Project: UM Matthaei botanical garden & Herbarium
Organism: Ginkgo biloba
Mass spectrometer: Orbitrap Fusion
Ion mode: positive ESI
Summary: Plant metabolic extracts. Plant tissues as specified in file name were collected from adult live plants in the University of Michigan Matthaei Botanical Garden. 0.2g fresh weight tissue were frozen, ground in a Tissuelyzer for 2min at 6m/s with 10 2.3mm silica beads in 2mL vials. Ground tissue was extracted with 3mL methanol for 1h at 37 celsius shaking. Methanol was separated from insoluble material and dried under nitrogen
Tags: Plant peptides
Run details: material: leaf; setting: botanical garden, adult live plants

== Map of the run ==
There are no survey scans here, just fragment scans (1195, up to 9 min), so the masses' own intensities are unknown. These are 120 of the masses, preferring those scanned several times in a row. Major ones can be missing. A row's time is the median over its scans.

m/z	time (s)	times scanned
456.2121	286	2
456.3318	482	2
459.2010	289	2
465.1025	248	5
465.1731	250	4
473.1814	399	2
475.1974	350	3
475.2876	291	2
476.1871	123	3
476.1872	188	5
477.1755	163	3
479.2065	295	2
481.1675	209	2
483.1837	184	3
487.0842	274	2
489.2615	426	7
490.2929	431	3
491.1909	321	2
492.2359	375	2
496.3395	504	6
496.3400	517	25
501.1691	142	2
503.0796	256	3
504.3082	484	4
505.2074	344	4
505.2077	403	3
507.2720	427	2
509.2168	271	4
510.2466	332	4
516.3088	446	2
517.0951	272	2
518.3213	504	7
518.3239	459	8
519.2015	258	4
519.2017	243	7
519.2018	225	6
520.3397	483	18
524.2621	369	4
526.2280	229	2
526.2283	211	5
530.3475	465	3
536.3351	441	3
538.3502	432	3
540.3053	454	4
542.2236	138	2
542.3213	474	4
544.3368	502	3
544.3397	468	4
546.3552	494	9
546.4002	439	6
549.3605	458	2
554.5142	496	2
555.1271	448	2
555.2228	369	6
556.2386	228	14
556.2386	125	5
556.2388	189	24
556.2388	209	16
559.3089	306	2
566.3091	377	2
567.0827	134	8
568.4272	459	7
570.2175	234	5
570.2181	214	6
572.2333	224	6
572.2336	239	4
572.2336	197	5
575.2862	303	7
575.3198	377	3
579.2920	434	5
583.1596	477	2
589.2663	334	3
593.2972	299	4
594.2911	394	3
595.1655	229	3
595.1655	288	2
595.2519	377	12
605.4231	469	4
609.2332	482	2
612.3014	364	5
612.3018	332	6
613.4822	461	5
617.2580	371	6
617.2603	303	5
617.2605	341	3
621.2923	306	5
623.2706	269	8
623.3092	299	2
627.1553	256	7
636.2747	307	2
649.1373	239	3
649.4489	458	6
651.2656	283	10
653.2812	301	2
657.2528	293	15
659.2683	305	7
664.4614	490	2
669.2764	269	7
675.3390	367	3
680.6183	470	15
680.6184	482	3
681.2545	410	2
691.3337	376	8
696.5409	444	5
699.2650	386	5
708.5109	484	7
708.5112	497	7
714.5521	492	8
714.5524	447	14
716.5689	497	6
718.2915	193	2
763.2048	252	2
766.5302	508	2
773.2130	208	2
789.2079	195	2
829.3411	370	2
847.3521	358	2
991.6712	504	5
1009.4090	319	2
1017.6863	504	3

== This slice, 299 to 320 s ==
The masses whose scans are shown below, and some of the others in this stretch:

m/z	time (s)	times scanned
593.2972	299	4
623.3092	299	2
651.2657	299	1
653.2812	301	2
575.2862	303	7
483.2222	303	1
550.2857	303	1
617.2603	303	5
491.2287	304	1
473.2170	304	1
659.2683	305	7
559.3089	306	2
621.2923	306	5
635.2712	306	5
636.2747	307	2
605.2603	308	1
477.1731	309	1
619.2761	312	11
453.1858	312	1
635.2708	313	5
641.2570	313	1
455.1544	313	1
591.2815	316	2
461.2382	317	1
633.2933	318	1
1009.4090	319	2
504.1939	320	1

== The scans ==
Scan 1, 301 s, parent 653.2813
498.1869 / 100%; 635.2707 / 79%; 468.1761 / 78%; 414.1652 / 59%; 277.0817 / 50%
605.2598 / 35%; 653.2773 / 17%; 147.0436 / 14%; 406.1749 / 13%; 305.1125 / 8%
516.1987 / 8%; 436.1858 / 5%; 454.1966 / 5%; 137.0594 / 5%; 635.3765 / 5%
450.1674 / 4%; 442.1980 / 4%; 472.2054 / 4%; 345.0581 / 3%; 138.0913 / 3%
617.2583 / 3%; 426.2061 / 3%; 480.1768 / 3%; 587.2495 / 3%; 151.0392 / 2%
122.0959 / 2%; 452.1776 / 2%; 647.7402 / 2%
Composition C33H41N4O10+; not identified further. This ion alone may not settle the call. Confidence 0.91.
Peak assignments:
- 137.0594 C8H9O2+
- 147.0436 C9H7O2+
- 277.0817 C13H13N2O5+
- 406.1749 C20H26N2O7+•
- 442.1980 C23H28N3O6+
- 450.1674 C24H24N3O6+
- 468.1761 C24H26N3O7+
- 498.1869 C25H28N3O8+
- 516.1987 C25H30N3O9+
- 605.2598 C32H37N4O8+
- 635.2707 C33H39N4O9+
- 653.2773 precursor

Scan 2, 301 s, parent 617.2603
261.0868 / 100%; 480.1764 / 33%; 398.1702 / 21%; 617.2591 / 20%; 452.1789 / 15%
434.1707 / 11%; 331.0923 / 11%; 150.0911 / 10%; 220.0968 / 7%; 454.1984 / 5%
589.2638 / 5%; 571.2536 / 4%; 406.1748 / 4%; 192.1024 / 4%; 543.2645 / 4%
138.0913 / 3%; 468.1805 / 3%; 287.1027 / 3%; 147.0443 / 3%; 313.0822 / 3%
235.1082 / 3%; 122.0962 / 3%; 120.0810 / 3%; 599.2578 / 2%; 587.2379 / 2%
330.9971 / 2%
Likely formula C33H36N4O8 ([M+H]+, ion C33H37N4O8+). Confidence 0.78. Likely class: Tetrapyrroles and derivatives.
Peak assignments:
- 150.0911 C9H12NO+
- 220.0968 C12H14NO3+
- 261.0868 C13H13N2O4+
- 331.0923 C16H15N2O6+
- 434.1707 C24H24N3O5+
- 454.1984 C24H28N3O6+
- 480.1764 C25H26N3O7+
- 617.2591 precursor

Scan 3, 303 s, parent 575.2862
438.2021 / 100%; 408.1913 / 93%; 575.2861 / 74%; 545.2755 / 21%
Ion formula probably C32H39N4O6+. Confidence 0.63.
Peak assignments:
- 408.1913 C23H26N3O4+
- 438.2021 C24H28N3O5+
- 545.2755 C31H37N4O5+
- 575.2861 precursor

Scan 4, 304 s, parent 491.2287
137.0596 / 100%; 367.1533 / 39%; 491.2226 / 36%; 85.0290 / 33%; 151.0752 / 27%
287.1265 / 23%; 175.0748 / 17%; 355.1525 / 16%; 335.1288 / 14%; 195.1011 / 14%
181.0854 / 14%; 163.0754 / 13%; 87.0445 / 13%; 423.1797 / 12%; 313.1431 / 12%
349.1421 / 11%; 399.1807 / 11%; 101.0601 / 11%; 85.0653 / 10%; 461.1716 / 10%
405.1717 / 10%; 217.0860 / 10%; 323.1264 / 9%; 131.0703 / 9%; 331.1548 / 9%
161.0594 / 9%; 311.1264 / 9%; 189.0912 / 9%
Ion formula probably C26H35O9+. A better scan would help confirm this. Confidence 0.68.
Peak assignments:
- 85.0290 C4H5O2+
- 85.0653 C5H9O+
- 87.0445 C4H7O2+
- 101.0601 C5H9O2+
- 131.0703 C6H11O3+
- 137.0596 C8H9O2+
- 151.0752 C9H11O2+
- 161.0594 C10H9O2+
- 163.0754 C10H11O2+
- 175.0748 C11H11O2+
- 181.0854 C10H13O3+
- 189.0912 C12H13O2+
- 195.1011 C11H15O3+
- 217.0860 C13H13O3+
- 313.1431 C19H21O4+
- 331.1548 C19H23O5+
- 399.1807 C23H27O6+
- 423.1797 C25H27O6+
- 491.2226 precursor

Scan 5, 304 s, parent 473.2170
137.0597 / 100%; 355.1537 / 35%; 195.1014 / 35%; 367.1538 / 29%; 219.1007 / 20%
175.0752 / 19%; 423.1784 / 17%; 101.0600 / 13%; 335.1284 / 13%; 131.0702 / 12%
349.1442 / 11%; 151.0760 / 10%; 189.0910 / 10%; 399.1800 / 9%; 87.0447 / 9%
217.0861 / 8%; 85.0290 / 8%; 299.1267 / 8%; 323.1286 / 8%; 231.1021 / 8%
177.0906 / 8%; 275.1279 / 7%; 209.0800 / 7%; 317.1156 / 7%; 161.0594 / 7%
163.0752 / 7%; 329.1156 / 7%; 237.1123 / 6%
Ion formula probably C26H33O8+. Confidence 0.70.
Peak assignments:
- 85.0290 C4H5O2+
- 87.0447 C4H7O2+
- 101.0600 C5H9O2+
- 131.0702 C6H11O3+
- 137.0597 C8H9O2+
- 151.0760 C9H11O2+
- 161.0594 C10H9O2+
- 163.0752 C10H11O2+
- 175.0752 C11H11O2+
- 177.0906 C11H13O2+
- 189.0910 C12H13O2+
- 195.1014 C11H15O3+
- 217.0861 C13H13O3+
- 231.1021 C14H15O3+
- 237.1123 C13H17O4+
- 275.1279 C16H19O4+
- 323.1286 C20H19O4+
- 355.1537 C21H23O5+
- 367.1538 C22H23O5+
- 399.1800 C23H27O6+

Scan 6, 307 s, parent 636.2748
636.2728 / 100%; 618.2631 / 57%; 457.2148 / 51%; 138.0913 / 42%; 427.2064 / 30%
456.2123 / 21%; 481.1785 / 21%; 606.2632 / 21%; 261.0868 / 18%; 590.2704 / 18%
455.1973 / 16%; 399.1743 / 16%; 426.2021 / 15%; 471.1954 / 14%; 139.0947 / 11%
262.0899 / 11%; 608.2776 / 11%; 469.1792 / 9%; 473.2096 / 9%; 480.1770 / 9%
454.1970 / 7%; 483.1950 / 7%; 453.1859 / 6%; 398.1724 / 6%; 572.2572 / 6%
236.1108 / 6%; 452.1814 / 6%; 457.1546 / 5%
Likely formula C33H38N4O9 ([M+H]+, ion C33H39N4O9+). Confidence 0.86. Likely class: Tetrapyrroles and derivatives. The selected precursor is its M+1 isotope peak.

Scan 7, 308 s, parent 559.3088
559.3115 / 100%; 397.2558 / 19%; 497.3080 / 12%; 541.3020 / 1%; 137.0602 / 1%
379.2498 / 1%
Composition C26H48NaO11+; not identified further. A better scan would help confirm this. Confidence 0.91.
Structure candidates for C26H48O11 [M+Na]+, most likely first:
- glas#24, CC(CCCCCCCCCCCC(=O)OC1OC(CO)C(O)C(O)C1O)OC1OC(C)C(O)CC1O 22%
- COC1CC(CC(CO)C(CO)CC2CCC(OC3OC(CO)C(O)C(O)C3O)C(OC)C2)CCC1O 3%
- none of these 75%
Peak assignments:
- 137.0602 C8H9O2+
- 397.2558 C20H38NaO6+
- 497.3080 C25H46NaO8+
- 559.3115 precursor

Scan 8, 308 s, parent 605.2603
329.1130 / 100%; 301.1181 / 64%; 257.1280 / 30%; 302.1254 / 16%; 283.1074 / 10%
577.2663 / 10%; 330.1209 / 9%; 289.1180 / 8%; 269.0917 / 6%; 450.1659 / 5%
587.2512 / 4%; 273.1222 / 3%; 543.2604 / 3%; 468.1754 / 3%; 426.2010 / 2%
Likely formula C32H36N4O8 ([M+H]+, ion C32H37N4O8+). A better scan would help confirm this. Confidence 0.82.
Peak assignments:
- 257.1280 C15H17N2O2+
- 269.0917 C15H13N2O3+
- 283.1074 C16H15N2O3+
- 289.1180 C15H17N2O4+
- 301.1181 C16H17N2O4+
- 329.1130 C17H17N2O5+
- 450.1659 C24H24N3O6+
- 577.2663 C31H37N4O7+

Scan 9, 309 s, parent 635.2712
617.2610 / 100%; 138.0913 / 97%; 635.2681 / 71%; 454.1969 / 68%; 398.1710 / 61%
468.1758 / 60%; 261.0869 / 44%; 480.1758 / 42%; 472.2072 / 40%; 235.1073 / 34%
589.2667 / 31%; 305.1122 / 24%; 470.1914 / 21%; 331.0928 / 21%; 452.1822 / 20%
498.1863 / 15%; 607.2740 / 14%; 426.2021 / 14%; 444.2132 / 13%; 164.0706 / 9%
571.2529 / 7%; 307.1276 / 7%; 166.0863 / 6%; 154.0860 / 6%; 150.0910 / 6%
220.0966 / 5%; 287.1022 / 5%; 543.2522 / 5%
Level 4: C26H35FN10O8 | [M+H]+.
Peak assignments:
- 138.0913 C8H12NO+
- 154.0860 C8H12NO2+
- 164.0706 C9H10NO2+
- 166.0863 C9H12NO2+
- 220.0966 C12H14NO3+
- 261.0869 C13H13N2O4+
- 305.1122 C8H14FN8O4+
- 571.2529 C25H32FN10O5+
- 589.2667 C25H34FN10O6+
- 607.2740 C25H36FN10O7+
- 617.2610 C26H34FN10O7+
- 635.2681 precursor

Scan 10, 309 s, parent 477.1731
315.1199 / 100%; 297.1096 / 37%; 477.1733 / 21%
Composition C22H30NaO10+; not identified further. Confidence 0.97.
Peak assignments:
- 297.1096 C16H18NaO4+
- 315.1199 C16H20NaO5+
- 477.1733 precursor

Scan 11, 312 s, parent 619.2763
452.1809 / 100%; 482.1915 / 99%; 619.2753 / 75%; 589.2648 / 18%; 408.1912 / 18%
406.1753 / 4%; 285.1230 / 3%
Likely formula C33H38N4O8 ([M+H]+, ion C33H39N4O8+). Confidence 0.75.
Peak assignments:
- 408.1912 C23H26N3O4+
- 482.1915 C25H28N3O7+
- 589.2648 C32H37N4O7+
- 619.2753 precursor

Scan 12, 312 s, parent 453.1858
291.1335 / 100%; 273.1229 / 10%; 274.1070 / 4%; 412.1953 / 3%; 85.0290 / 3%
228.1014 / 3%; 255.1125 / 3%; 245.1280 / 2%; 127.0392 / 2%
Ion formula probably C21H29N2O9+. Confidence 0.63.
Peak assignments:
- 273.1229 C15H17N2O3+
- 291.1335 C15H19N2O4+

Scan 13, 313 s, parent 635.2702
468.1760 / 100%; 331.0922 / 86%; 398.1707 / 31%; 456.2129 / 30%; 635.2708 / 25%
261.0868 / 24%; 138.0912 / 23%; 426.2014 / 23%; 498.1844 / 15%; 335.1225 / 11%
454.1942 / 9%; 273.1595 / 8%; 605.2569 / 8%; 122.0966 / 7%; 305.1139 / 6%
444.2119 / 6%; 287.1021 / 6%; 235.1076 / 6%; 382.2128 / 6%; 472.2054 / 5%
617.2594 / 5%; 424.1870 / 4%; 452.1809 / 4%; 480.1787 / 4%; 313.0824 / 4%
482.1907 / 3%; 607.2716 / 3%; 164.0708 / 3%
Ion formula probably C33H39N4O9+. A better scan would help confirm this. Confidence 0.72.
Peak assignments:
- 122.0966 C8H12N+
- 138.0912 C8H12NO+
- 235.1076 C12H15N2O3+
- 261.0868 C13H13N2O4+
- 273.1595 C16H21N2O2+
- 287.1021 C15H15N2O4+
- 305.1139 C15H17N2O5+
- 331.0922 C16H15N2O6+
- 335.1225 C13H21NO9+•
- 382.2128 C22H28N3O3+
- 398.1707 C21H24N3O5+
- 426.2014 C20H30N2O8+•
- 456.2129 C24H30N3O6+
- 468.1760 C24H26N3O7+
- 635.2708 precursor

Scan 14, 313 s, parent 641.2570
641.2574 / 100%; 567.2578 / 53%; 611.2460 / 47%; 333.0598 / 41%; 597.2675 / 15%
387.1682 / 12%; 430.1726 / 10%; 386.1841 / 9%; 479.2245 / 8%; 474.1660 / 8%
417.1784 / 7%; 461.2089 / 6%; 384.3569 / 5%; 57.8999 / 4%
Ion formula probably C33H38N4NaO8+. This ion alone may not settle the call. Confidence 0.74.
Peak assignments:
- 333.0598 C15H10N4NaO4+
- 386.1841 C22H25N3NaO2+
- 387.1682 C22H24N2NaO3+
- 430.1726 C20H27N2NaO7+•
- 474.1660 C26H24N3O6+
- 567.2578 C31H36N4NaO5+
- 597.2675 C32H38N4NaO6+
- 641.2574 precursor

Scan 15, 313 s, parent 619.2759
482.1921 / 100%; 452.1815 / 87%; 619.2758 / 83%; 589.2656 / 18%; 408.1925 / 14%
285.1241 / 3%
Likely formula C33H38N4O8 ([M+H]+, ion C33H39N4O8+). Confidence 0.75.
Peak assignments:
- 408.1925 C23H26N3O4+
- 452.1815 C24H26N3O6+
- 482.1921 C25H28N3O7+
- 589.2656 C32H37N4O7+
- 619.2758 precursor

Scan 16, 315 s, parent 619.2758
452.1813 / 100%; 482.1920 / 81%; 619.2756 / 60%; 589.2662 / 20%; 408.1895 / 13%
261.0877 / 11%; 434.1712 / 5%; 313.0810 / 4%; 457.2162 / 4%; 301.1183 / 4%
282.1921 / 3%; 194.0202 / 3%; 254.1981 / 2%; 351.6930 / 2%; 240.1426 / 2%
Likely formula C33H38N4O8 ([M+H]+, ion C33H39N4O8+). Confidence 0.74.
Peak assignments:
- 261.0877 C13H13N2O4+
- 301.1183 C16H17N2O4+
- 408.1895 C20H28N2O7+•
- 434.1712 C24H24N3O5+
- 452.1813 C24H26N3O6+
- 482.1920 C25H28N3O7+
- 589.2662 C32H37N4O7+
- 619.2756 precursor

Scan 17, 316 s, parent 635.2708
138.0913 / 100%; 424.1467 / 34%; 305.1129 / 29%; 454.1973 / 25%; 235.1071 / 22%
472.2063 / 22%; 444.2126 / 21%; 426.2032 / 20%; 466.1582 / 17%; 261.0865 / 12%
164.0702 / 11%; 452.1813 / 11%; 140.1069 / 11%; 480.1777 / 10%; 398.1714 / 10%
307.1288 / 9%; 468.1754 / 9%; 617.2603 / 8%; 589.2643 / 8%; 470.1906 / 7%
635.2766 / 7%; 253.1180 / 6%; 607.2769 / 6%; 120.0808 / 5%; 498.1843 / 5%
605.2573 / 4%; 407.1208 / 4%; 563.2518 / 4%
Likely formula C33H38N4O9 ([M+H]+, ion C33H39N4O9+). Confidence 0.72.
Peak assignments:
- 120.0808 C8H10N+
- 138.0913 C8H12NO+
- 140.1069 C8H14NO+
- 164.0702 C9H10NO2+
- 235.1071 C12H15N2O3+
- 253.1180 C12H17N2O4+
- 261.0865 C13H13N2O4+
- 305.1129 C15H17N2O5+
- 307.1288 C15H19N2O5+
- 398.1714 C21H24N3O5+
- 407.1208 C17H19N4O8+
- 424.1467 C31H20O2+•
- 426.2032 C23H28N3O5+
- 444.2126 C23H30N3O6+
- 452.1813 C24H26N3O6+
- 454.1973 C24H28N3O6+
- 480.1777 C25H26N3O7+
- 563.2518 C30H35N4O7+
- 607.2769 C32H39N4O8+
- 617.2603 C33H37N4O8+
- 635.2766 precursor

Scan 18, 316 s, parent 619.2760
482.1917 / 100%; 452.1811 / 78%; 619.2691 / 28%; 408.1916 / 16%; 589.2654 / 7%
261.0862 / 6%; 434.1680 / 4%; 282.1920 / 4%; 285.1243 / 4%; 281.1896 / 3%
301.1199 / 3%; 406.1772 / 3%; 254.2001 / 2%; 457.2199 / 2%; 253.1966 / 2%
Likely formula C33H38N4O8 ([M+H]+, ion C33H39N4O8+). Confidence 0.74.
Peak assignments:
- 408.1916 C23H26N3O4+
- 452.1811 C24H26N3O6+
- 482.1917 C25H28N3O7+
- 589.2654 C32H37N4O7+

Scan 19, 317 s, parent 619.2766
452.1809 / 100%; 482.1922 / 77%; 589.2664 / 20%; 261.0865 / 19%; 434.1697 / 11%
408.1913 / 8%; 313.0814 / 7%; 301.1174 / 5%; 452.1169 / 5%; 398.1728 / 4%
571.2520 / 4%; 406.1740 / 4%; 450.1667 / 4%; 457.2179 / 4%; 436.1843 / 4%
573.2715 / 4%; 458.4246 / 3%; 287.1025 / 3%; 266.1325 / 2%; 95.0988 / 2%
Likely formula C33H38N4O8 ([M+H]+, ion C33H39N4O8+). Confidence 0.73.
Peak assignments:
- 261.0865 C13H13N2O4+
- 313.0814 C16H13N2O5+
- 408.1913 C23H26N3O4+
- 434.1697 C21H26N2O8+•
- 482.1922 C25H28N3O7+
- 589.2664 C32H37N4O7+

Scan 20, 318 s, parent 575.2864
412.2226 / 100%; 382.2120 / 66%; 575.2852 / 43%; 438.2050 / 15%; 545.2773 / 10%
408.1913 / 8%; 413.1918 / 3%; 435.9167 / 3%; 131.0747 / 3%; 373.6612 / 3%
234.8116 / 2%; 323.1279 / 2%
Ion formula probably C32H39N4O6+. A better scan would help confirm this. Confidence 0.87.
Peak assignments:
- 382.2120 C22H28N3O3+
- 408.1913 C23H26N3O4+
- 412.2226 C23H30N3O4+
- 545.2773 C31H37N4O5+
- 575.2852 precursor

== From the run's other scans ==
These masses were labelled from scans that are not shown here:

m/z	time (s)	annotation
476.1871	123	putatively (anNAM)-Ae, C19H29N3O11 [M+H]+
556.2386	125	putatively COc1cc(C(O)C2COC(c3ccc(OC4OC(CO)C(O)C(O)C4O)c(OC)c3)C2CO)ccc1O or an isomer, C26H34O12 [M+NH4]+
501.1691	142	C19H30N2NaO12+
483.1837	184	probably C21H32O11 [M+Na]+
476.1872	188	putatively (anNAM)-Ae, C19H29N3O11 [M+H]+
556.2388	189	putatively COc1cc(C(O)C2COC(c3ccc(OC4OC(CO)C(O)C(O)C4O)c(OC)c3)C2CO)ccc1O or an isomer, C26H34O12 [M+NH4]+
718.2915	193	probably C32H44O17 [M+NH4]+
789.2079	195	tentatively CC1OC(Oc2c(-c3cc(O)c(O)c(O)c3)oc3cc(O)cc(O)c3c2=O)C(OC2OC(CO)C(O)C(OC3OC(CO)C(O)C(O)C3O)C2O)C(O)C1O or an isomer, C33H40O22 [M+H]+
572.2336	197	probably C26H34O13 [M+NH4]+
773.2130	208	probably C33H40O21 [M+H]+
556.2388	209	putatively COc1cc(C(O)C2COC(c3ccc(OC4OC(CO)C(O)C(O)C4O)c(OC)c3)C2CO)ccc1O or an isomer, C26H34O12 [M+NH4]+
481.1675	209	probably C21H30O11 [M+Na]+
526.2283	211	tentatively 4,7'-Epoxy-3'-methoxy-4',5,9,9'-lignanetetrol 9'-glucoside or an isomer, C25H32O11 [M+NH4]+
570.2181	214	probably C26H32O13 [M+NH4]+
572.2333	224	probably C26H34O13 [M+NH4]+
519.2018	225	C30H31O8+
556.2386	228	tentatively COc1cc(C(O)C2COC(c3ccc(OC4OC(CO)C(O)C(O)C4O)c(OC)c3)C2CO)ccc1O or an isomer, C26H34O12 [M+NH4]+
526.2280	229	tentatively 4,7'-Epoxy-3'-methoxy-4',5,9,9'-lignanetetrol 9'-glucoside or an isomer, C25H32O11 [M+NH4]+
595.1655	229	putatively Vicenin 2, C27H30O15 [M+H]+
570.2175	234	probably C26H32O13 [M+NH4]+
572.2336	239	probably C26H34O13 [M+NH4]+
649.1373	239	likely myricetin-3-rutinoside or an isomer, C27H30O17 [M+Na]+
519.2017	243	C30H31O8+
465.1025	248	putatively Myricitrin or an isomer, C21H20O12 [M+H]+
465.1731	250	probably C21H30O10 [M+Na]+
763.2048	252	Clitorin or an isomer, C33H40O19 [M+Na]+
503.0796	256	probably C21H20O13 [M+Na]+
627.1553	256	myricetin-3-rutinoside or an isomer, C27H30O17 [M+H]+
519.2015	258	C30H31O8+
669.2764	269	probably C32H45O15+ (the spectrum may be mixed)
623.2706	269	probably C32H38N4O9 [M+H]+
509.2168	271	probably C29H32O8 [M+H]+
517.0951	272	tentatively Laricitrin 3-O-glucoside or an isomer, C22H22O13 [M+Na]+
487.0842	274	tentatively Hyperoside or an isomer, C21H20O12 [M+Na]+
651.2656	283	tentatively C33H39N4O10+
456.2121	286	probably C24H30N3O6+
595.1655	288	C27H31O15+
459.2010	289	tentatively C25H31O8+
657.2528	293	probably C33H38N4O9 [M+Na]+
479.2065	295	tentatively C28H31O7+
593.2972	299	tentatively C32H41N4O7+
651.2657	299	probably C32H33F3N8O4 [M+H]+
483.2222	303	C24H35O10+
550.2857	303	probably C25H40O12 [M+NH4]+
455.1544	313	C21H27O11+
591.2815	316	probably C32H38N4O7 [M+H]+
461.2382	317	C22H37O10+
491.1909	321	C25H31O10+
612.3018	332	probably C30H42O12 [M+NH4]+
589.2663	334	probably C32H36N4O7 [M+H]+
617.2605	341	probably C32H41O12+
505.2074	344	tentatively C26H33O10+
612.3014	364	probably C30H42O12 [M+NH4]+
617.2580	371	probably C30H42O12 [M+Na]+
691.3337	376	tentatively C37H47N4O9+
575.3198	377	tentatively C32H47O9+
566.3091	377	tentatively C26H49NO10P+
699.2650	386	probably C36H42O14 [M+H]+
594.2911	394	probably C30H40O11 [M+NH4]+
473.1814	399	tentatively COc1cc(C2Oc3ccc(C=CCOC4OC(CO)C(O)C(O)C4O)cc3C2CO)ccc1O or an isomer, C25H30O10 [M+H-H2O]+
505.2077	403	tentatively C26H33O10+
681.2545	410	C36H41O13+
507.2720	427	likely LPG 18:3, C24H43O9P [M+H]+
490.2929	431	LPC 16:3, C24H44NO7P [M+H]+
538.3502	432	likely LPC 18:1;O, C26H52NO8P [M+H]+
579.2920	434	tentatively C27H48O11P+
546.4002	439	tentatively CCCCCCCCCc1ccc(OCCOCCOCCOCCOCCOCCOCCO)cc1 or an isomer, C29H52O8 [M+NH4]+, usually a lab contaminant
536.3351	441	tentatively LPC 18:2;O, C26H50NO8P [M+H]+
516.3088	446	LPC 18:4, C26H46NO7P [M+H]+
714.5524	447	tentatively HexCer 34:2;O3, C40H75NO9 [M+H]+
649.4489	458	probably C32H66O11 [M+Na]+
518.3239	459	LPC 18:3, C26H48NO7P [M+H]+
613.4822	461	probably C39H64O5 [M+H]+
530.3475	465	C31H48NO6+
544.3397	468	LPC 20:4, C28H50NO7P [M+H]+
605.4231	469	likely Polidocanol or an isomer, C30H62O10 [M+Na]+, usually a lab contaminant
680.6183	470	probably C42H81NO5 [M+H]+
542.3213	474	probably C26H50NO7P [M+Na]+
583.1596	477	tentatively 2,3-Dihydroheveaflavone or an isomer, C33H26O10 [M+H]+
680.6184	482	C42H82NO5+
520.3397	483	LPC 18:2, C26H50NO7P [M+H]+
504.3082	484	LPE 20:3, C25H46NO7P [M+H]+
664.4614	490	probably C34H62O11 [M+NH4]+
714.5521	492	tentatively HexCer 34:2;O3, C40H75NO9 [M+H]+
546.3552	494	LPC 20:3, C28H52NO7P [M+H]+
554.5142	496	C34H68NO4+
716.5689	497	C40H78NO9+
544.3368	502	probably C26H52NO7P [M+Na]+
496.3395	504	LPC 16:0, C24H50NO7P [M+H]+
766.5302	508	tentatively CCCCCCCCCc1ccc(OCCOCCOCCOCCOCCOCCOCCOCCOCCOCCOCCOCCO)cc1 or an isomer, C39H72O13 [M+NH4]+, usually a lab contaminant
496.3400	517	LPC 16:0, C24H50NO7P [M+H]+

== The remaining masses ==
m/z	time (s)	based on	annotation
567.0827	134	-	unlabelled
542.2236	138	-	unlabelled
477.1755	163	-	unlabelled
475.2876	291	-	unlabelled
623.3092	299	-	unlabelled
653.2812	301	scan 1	probably C33H41N4O10+
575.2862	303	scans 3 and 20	tentatively C32H39N4O6+
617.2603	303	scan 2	probably C33H36N4O8 [M+H]+
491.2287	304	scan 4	tentatively C26H35O9+
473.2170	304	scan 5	tentatively C26H33O8+
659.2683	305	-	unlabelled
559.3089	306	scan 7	probably C26H48NaO11+
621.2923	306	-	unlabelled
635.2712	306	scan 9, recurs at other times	probably C26H35FN10O8 [M+H]+ (perhaps background, or a peak's tail)
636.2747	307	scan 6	perhaps an isotope peak of C33H39N4O9+
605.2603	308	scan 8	probably C32H36N4O8 [M+H]+
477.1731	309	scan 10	C22H30NaO10+
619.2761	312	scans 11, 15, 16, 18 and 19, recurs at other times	probably C33H38N4O8 [M+H]+ (perhaps background, or a peak's tail)
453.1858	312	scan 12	tentatively C21H29N2O9+
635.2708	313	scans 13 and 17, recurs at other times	probably C33H38N4O9 [M+H]+ (perhaps background, or a peak's tail)
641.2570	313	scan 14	tentatively C33H38N4NaO8+
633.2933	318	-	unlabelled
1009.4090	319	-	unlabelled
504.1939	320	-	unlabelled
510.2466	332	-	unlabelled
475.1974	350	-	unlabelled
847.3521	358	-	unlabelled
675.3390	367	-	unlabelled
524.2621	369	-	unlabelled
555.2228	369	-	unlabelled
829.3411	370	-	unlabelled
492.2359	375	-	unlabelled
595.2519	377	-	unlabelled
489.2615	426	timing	probably [M+H-H2O]+ of the molecule that gives 507.2720 (likely LPG 18:3)
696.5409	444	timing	probably [M+H-H2O]+ of the molecule that gives 714.5524 (tentatively HexCer 34:2;O3)
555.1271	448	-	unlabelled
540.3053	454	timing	probably [M+Na]+ of the molecule that gives 518.3239 (LPC 18:3)
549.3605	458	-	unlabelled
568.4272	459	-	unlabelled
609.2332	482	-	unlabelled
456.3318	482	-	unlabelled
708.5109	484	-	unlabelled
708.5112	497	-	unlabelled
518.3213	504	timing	probably [M+Na]+ of the molecule that gives 496.3395 (LPC 16:0)
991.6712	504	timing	probably [2M+H]+ of the molecule that gives 496.3395 (LPC 16:0)
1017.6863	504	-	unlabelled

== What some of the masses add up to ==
- At 427 s, 2 masses probably come from one molecule, likely LPG 18:3 (C24H43O9P): 507.2720 [M+H]+ and 489.2615 [M+H-H2O]+.
- At 447 s, 2 masses probably come from one molecule, tentatively HexCer 34:2;O3 (C40H75NO9): 714.5524 [M+H]+ and 696.5409 [M+H-H2O]+.
- At 459 s, 2 masses probably come from one molecule, LPC 18:3 (C26H48NO7P): 518.3239 [M+H]+ and 540.3053 [M+Na]+.
- At 504 s, 3 masses probably come from one molecule, LPC 16:0 (C24H50NO7P): 496.3395 [M+H]+, 518.3213 [M+Na]+ and 991.6712 [2M+H]+.